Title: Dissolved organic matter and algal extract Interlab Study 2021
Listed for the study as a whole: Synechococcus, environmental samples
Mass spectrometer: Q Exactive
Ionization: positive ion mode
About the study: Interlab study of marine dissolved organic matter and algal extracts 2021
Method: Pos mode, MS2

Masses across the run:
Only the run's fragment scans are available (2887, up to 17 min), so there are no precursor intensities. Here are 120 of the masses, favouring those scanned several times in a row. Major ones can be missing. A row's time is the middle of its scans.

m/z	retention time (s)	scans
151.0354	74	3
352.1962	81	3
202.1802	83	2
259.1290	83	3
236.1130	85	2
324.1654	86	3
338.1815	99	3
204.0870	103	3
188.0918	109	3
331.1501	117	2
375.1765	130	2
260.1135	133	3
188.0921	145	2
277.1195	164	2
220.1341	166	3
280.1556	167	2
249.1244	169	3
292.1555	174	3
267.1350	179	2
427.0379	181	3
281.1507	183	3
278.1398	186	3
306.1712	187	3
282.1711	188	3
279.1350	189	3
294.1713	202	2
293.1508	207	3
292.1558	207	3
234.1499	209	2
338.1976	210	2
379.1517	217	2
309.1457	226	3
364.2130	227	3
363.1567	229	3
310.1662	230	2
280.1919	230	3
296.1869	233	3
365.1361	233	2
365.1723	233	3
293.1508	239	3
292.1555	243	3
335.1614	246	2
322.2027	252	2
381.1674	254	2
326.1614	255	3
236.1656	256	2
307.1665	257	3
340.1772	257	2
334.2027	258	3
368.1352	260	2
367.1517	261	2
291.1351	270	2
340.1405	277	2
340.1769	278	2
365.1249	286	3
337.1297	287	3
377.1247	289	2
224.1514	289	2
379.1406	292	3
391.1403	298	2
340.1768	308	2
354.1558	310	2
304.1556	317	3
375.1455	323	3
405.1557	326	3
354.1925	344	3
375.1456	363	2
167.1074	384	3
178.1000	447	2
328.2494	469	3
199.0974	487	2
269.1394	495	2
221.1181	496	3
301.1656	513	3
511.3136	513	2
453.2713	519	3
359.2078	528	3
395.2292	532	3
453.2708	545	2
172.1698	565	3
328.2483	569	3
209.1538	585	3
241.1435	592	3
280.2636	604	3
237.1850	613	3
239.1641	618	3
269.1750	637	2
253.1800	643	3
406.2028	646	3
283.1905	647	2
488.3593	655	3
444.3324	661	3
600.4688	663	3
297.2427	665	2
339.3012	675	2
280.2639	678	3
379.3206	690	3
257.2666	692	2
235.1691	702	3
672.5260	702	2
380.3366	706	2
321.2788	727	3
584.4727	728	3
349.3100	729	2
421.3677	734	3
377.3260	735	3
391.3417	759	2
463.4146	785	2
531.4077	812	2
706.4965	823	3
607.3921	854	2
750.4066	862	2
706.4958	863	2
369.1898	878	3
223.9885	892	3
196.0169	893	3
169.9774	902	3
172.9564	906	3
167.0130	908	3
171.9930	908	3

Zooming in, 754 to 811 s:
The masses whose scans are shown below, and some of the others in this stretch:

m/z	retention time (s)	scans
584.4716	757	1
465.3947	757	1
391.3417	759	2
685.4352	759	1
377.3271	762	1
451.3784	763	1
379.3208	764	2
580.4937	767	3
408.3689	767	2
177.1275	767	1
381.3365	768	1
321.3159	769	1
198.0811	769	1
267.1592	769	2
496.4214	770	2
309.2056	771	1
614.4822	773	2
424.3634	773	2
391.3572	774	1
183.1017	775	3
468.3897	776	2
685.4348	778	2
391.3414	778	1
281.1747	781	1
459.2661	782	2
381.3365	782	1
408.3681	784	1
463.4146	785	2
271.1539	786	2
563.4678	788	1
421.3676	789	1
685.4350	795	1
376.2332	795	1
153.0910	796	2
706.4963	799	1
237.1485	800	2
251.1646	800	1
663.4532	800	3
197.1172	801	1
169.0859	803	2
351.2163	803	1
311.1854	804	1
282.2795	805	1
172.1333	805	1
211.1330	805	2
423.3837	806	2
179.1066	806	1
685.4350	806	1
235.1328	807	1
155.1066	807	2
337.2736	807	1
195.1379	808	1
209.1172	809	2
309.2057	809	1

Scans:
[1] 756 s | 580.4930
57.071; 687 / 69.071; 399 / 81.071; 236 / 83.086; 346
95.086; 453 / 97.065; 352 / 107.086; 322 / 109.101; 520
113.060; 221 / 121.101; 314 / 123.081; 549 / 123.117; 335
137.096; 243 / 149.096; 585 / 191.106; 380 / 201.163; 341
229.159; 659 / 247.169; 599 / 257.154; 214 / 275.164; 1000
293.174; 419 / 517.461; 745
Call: Fragments: 517.461 C34H61O3+, 275.164 C17H23O3+, 57.071 C4H9+. Ion C35H66NO5+, likely [M+NH4]+ of C35H62O5; structure open. (p = 0.88)

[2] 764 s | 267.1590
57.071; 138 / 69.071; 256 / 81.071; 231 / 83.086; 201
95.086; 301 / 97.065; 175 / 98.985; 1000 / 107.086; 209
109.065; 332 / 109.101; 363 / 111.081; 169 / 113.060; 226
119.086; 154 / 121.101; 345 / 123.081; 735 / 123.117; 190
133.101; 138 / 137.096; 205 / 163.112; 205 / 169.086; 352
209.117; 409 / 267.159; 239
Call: Ion formula C15H23O4+; adduct and structure open. (p = 0.99)

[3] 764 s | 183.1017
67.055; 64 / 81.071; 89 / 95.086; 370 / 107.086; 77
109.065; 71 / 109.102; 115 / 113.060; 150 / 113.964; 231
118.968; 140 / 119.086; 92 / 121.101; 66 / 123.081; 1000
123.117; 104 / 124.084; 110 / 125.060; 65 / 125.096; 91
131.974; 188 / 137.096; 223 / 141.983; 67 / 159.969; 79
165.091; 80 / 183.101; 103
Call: Assigned product ions: 119.086 C9H11+, 113.060 C6H9O2+, 109.102 C8H13+, 95.086 C7H11+. Ion C10H15O3+, likely [M+H]+ of C10H14O3; structure open. (p = 0.84)

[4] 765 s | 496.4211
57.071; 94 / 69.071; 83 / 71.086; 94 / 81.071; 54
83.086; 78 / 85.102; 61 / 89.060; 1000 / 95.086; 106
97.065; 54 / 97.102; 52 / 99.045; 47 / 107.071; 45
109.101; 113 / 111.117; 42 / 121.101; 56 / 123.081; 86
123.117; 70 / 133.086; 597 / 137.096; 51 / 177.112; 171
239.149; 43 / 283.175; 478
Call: Tentative composition C26H58NO7+. (p = 0.67).
Chance of each structure for C26H54O7 [M+NH4]+: 3,6,9,12,15,18-Hexaoxadotriacontan-1-ol, CCCCCCCCCCCCCCOCCOCCOCCOCCOCCOCCO 0.41; other 0.59

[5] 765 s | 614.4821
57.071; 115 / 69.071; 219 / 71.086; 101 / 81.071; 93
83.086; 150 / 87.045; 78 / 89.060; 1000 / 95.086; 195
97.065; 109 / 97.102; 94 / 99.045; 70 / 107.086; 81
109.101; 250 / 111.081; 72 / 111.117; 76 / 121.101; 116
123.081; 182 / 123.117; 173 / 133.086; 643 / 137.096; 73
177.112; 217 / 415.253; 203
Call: [M+NH4]+ of C31H64O10; a weak lead is CCCCCCCCCCCCCOCCOCCOCCOCCOCCOCCOCCOCCOCCO or something close to it. (p = 0.51)

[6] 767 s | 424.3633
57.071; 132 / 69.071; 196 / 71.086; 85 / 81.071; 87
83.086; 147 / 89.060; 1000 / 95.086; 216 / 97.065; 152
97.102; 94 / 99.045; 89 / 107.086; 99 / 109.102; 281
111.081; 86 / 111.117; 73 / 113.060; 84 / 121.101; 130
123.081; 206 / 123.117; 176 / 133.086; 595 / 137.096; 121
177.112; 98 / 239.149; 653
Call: Assigned product ions: 239.149 C10H23O6+, 109.102 C8H13+. Likely Laureth-5, CCCCCCCCCCCCOCCOCCOCCOCCOCCO or a close isomer (C22H46O6, [M+NH4]+). (p = 0.72). Likely class: Organooxygen compounds.
Chance of each structure for C22H46O6 [M+NH4]+: Laureth-5, CCCCCCCCCCCCOCCOCCOCCOCCOCCO 0.18; CCCCCCCCCCC(C)OCCOCCOCCOCCOCCO 0.08; CCCCCCCCCC(CC)OCCOCCOCCOCCOCCO 0.05; other 0.69

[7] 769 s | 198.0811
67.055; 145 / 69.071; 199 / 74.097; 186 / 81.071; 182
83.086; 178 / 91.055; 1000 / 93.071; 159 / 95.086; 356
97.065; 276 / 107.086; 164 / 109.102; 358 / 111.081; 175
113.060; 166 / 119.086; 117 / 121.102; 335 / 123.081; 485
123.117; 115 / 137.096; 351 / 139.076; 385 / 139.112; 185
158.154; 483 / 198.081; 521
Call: Ion C7H12N5S+, likely [M+H]+ of C7H11N5S; structure open. (p = 0.82). Likely class: Triazines. This scan alone may not settle the call.
Chance of each structure for C7H11N5S [M+H]+: 2-N-cyclopropyl-6-methylsulfanyl-1,3,5-triazine-2,4-diamine, CSc1nc(N)nc(NC2CC2)n1 0.10; 6-methylsulfanyl-2-N-prop-2-enyl-1,3,5-triazine-2,4-diamine, C=CCNc1nc(N)nc(SC)n1 0.08; other 0.82

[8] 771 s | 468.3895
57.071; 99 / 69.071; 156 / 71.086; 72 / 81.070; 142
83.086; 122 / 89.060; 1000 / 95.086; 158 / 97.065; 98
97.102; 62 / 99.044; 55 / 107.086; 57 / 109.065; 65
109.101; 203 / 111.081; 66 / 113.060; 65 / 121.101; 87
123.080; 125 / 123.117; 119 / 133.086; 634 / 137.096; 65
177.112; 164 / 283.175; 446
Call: Peaks explained: 283.175 C12H27O7+, 109.101 C8H13+, 95.086 C7H11+, 69.071 C5H9+. Ion C24H54NO7+, likely [M+NH4]+ of C24H50O7; structure open. (p = 0.71).
Chance of each structure for C24H50O7 [M+NH4]+: Hexaethylene glycol monododecyl ether, CCCCCCCCCCCCOCCOCCOCCOCCOCCOCCO 0.30; other 0.70

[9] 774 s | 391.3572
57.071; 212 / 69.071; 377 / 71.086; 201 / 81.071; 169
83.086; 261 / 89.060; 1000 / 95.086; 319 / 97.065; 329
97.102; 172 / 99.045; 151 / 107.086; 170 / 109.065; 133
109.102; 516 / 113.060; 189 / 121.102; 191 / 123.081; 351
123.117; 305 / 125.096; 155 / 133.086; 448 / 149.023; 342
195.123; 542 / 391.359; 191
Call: Tentative composition C21H47N2O4+. Another ion of the same compound would help confirm this. (p = 0.59)

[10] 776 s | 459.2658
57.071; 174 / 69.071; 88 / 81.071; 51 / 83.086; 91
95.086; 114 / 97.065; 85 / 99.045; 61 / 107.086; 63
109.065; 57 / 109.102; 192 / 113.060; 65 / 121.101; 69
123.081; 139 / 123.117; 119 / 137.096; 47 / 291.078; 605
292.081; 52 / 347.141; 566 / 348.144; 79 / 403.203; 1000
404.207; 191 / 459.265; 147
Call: Candidate ion formulas, none certain: C29H35N2O3+, score 0.31. Neutral losses: C4H8 to 403.203. Fragments with one fitting formula: 83.086 C6H11+, 69.071 C5H9+, 57.071 C4H9+.

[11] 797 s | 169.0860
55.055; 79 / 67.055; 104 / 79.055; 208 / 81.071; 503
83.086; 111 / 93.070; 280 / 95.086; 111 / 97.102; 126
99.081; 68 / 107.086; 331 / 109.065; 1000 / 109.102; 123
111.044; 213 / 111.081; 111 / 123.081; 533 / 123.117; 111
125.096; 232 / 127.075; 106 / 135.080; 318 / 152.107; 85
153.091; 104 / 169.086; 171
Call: Ion formula C9H13O3+; adduct and structure open. (p = 0.99)

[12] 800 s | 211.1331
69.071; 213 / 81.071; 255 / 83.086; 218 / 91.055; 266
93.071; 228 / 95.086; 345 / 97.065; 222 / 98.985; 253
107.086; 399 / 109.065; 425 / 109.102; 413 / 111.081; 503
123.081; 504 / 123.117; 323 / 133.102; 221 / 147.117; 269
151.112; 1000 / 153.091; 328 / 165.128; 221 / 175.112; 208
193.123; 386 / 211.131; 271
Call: Ion C12H19O3+, likely [M+H]+ of C12H18O3; structure open. (p = 0.83)

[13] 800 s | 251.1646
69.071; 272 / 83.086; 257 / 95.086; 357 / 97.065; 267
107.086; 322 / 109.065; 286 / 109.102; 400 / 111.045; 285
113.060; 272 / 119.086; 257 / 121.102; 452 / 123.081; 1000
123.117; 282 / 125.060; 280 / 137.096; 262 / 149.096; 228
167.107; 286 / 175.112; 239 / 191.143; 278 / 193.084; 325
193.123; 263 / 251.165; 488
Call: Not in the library, but it fragments like Nootkatone (C=C(C)C1CCC2=CC(=O)CC(C)C2(C)C1) offset by +31.9898 = +O2. Likely C15H22O3, observed as [M+H]+. The formula is firmer than the structure.

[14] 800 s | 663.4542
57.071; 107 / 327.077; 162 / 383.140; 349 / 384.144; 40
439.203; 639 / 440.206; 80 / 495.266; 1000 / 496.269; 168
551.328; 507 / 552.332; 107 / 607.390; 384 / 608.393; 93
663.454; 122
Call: Assigned ions: 551.328 C34H48O4P+, 495.266 C30H40O4P+, 439.203 C26H32O4P+. [M+H]+ of Tris(2,4-di-tert-butylphenyl)phosphate (C42H63O4P); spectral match. CC(C)(C)c1ccc(OP(=O)(Oc2ccc(C(C)(C)C)cc2C(C)(C)C)Oc2ccc(C(C)(C)C)cc2C(C)(C)C)c(C(C)(C)C)c1. Compound class: Organic phosphoric acids and derivatives.

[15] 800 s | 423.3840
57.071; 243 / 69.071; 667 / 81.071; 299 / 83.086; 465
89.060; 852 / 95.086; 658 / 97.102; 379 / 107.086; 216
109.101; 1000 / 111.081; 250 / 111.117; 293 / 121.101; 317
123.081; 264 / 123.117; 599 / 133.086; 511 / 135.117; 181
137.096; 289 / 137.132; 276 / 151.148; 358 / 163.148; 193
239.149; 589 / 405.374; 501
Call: Assigned product ions: 109.101 C8H13+, 69.071 C5H9+. Ion C27H51O3+, likely [M+H]+ of C27H50O3; structure open. (p = 0.90)

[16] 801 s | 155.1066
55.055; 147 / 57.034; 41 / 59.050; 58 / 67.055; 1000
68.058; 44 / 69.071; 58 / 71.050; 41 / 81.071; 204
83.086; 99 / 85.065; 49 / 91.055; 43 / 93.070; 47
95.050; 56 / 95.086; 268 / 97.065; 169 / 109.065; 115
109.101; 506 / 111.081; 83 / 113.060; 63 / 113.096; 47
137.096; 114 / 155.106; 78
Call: Fragment formulas: 109.101 C8H13+, 67.055 C5H7+. Ion formula C9H15O2+; adduct and structure open. (p = 1.00)

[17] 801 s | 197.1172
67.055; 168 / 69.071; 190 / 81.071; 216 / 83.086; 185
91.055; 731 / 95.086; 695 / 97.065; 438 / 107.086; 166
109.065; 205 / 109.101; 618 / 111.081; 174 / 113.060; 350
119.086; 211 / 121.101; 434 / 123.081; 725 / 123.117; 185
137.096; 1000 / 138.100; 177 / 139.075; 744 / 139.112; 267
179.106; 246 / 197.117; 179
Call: Ion formula C11H17O3+; adduct and structure open. Another ion of the same compound would help confirm this. (p = 0.96)

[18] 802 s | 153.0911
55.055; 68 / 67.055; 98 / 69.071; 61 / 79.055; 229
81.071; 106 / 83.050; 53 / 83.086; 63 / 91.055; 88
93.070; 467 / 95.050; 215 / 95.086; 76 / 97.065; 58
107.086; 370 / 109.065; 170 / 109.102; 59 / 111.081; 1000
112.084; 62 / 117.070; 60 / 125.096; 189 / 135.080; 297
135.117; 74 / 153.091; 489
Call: Ion formula C9H13O2+; adduct and structure open. (p = 1.00)

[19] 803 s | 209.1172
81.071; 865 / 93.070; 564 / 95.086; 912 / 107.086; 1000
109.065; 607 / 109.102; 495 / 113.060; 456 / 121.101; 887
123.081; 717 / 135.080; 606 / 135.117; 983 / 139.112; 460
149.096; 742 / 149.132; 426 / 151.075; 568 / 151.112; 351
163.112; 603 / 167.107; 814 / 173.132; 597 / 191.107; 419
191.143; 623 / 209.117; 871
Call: Fragments: 135.117 C10H15+, 107.086 C8H11+. Ion formula C12H17O3+; adduct and structure open. (p = 1.00)

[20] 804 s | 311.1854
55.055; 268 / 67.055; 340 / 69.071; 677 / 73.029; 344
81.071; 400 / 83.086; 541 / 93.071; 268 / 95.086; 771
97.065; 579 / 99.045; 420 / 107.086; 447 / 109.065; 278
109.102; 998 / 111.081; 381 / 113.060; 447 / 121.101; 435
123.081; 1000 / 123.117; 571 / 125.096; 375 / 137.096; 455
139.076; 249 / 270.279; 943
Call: Ion formula C17H27O5+; adduct and structure open. Another ion of the same compound would help confirm this. (p = 0.91)

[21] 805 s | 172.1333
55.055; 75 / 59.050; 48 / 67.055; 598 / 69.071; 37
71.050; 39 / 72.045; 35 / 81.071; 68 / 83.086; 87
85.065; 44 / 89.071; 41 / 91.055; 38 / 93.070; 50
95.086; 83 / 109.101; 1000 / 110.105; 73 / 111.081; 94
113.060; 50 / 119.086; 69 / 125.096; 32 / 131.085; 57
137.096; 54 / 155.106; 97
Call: Peaks explained: 155.106 C9H15O2+, 111.081 C7H11O+, 109.101 C8H13+, 67.055 C5H7+. Ion formula C9H18NO2+; adduct and structure open. (p = 1.00)

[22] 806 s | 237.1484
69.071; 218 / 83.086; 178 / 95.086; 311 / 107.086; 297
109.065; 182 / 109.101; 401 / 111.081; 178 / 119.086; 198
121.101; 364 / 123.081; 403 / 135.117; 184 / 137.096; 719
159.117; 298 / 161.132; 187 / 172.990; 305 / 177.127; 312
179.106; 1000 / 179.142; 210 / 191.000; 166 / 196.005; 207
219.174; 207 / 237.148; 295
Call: Assigned ions: 179.106 C11H15O2+, 177.127 C12H17O+, 109.101 C8H13+, 95.086 C7H11+. Ion C14H21O3+, likely [M+H]+ of C14H20O3; structure open. (p = 0.81).
Chance of each structure for C14H20O3 [M+H]+: CC(=O)C=C(C)C12OOC(C=C1C)CC2(C)C 0.14; other 0.86

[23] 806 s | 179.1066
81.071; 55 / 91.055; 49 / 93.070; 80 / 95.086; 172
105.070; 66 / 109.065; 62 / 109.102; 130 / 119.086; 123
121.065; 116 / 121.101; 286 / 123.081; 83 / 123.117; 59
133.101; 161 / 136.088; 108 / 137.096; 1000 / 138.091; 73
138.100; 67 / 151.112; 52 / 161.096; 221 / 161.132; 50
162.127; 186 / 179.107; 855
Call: Ion formula C11H15O2+; adduct and structure open. (p = 1.00) Likely class: Organooxygen compounds.

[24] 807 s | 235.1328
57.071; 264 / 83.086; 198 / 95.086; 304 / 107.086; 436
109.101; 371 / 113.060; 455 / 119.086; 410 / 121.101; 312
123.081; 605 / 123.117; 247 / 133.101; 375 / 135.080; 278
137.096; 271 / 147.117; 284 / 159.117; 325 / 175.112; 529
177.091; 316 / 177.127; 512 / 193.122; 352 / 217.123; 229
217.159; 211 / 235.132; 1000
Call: Fragment formulas: 177.127 C12H17O+, 175.112 C12H15O+, 113.060 C6H9O2+, 107.086 C8H11+. Ion formula C14H19O3+; adduct and structure open. (p = 1.00)

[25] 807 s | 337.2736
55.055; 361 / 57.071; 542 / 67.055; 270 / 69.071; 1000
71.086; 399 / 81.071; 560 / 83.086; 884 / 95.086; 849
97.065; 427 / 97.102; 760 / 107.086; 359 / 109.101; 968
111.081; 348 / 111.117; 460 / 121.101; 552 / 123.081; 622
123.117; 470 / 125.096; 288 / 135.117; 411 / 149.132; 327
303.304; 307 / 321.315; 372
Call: Fragment formulas: 109.101 C8H13+, 97.102 C7H13+, 95.086 C7H11+, 83.086 C6H11+, 81.071 C6H9+, 69.071 C5H9+. Ion formula C21H37O3+; adduct and structure open. (p = 0.99)

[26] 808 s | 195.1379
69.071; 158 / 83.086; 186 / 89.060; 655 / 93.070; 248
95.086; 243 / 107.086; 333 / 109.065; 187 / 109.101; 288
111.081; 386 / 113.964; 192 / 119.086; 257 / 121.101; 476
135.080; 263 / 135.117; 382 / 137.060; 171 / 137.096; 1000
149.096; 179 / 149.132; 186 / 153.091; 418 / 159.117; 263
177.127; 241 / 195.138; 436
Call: Assigned ions: 153.091 C9H13O2+, 135.117 C10H15+, 135.080 C9H11O+, 111.081 C7H11O+, 109.101 C8H13+, 107.086 C8H11+. Ion formula C12H19O2+; adduct and structure open. (p = 1.00)

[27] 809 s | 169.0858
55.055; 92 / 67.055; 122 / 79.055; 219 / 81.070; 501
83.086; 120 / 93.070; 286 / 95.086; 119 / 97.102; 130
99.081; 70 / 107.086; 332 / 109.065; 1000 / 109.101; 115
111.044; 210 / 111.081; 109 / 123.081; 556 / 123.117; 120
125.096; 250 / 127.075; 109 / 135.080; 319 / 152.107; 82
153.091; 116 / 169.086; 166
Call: Fragment formulas: 125.096 C8H13O+, 109.065 C7H9O+, 107.086 C8H11+, 93.070 C7H9+, 81.070 C6H9+, 79.055 C6H7+. Ion formula C9H13O3+; adduct and structure open. (p = 0.99)

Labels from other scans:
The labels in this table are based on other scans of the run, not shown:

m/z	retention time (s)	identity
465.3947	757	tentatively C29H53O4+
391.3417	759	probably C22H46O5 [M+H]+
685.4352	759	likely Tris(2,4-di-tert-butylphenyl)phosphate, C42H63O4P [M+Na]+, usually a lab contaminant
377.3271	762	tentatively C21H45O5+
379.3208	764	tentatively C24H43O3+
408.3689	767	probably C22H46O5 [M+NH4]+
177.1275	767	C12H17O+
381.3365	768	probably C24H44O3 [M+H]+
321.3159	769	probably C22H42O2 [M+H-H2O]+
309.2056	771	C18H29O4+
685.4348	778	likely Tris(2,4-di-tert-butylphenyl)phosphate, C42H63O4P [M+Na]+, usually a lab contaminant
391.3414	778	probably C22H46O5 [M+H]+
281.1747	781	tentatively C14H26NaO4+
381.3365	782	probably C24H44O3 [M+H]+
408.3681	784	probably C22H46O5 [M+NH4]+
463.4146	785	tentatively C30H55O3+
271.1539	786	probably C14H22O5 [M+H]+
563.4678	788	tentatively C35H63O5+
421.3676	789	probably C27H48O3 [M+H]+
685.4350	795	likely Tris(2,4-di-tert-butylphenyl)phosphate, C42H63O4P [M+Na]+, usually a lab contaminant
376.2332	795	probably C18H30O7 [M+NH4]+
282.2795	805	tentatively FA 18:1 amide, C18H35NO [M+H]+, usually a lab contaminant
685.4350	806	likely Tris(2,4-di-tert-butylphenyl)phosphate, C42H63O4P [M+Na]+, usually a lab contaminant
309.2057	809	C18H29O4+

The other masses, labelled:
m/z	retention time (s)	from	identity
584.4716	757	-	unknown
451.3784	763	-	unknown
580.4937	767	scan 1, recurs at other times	probably C35H62O5 [M+NH4]+ (perhaps background, or a peak's tail)
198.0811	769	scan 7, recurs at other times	probably C7H11N5S [M+H]+ (perhaps background, or a peak's tail)
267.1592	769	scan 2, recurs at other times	C15H23O4+ (perhaps background, or a peak's tail)
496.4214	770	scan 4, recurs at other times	tentatively C26H58NO7+ (perhaps background, or a peak's tail)
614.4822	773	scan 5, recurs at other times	tentatively CCCCCCCCCCCCCOCCOCCOCCOCCOCCOCCOCCOCCOCCO or an isomer, C31H64O10 [M+NH4]+, usually a lab contaminant (perhaps background, or a peak's tail)
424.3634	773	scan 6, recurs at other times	likely Laureth-5 or an isomer, C22H46O6 [M+NH4]+, usually a lab contaminant (perhaps background, or a peak's tail)
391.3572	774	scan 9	tentatively C21H47N2O4+
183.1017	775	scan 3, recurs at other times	probably C10H14O3 [M+H]+ (perhaps background, or a peak's tail)
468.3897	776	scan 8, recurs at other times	probably C24H50O7 [M+NH4]+ (perhaps background, or a peak's tail)
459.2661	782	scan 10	unknown
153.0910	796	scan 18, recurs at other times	C9H13O2+ (perhaps background, or a peak's tail)
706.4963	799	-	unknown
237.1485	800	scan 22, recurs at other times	probably C14H20O3 [M+H]+ (perhaps background, or a peak's tail)
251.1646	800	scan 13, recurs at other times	probably C15H22O3 [M+H]+ (perhaps background, or a peak's tail)
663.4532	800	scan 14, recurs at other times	putatively Tris(2,4-di-tert-butylphenyl)phosphate, C42H63O4P [M+H]+, usually a lab contaminant (perhaps background, or a peak's tail)
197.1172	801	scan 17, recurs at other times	probably C11H17O3+ (perhaps background, or a peak's tail)
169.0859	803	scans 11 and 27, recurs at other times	C9H13O3+ (perhaps background, or a peak's tail)
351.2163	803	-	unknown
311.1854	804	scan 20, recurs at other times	probably C17H27O5+ (perhaps background, or a peak's tail)
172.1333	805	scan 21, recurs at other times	C9H18NO2+ (perhaps background, or a peak's tail)
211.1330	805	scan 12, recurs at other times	probably C12H18O3 [M+H]+ (perhaps background, or a peak's tail)
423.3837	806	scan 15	probably C27H50O3 [M+H]+
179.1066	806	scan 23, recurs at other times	C11H15O2+ (perhaps background, or a peak's tail)
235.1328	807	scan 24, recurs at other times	C14H19O3+ (perhaps background, or a peak's tail)
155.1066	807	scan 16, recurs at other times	C9H15O2+ (perhaps background, or a peak's tail)
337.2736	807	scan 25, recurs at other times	C21H37O3+ (perhaps background, or a peak's tail)
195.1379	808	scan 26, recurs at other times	C12H19O2+ (perhaps background, or a peak's tail)
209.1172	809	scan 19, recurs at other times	C12H17O3+ (perhaps background, or a peak's tail)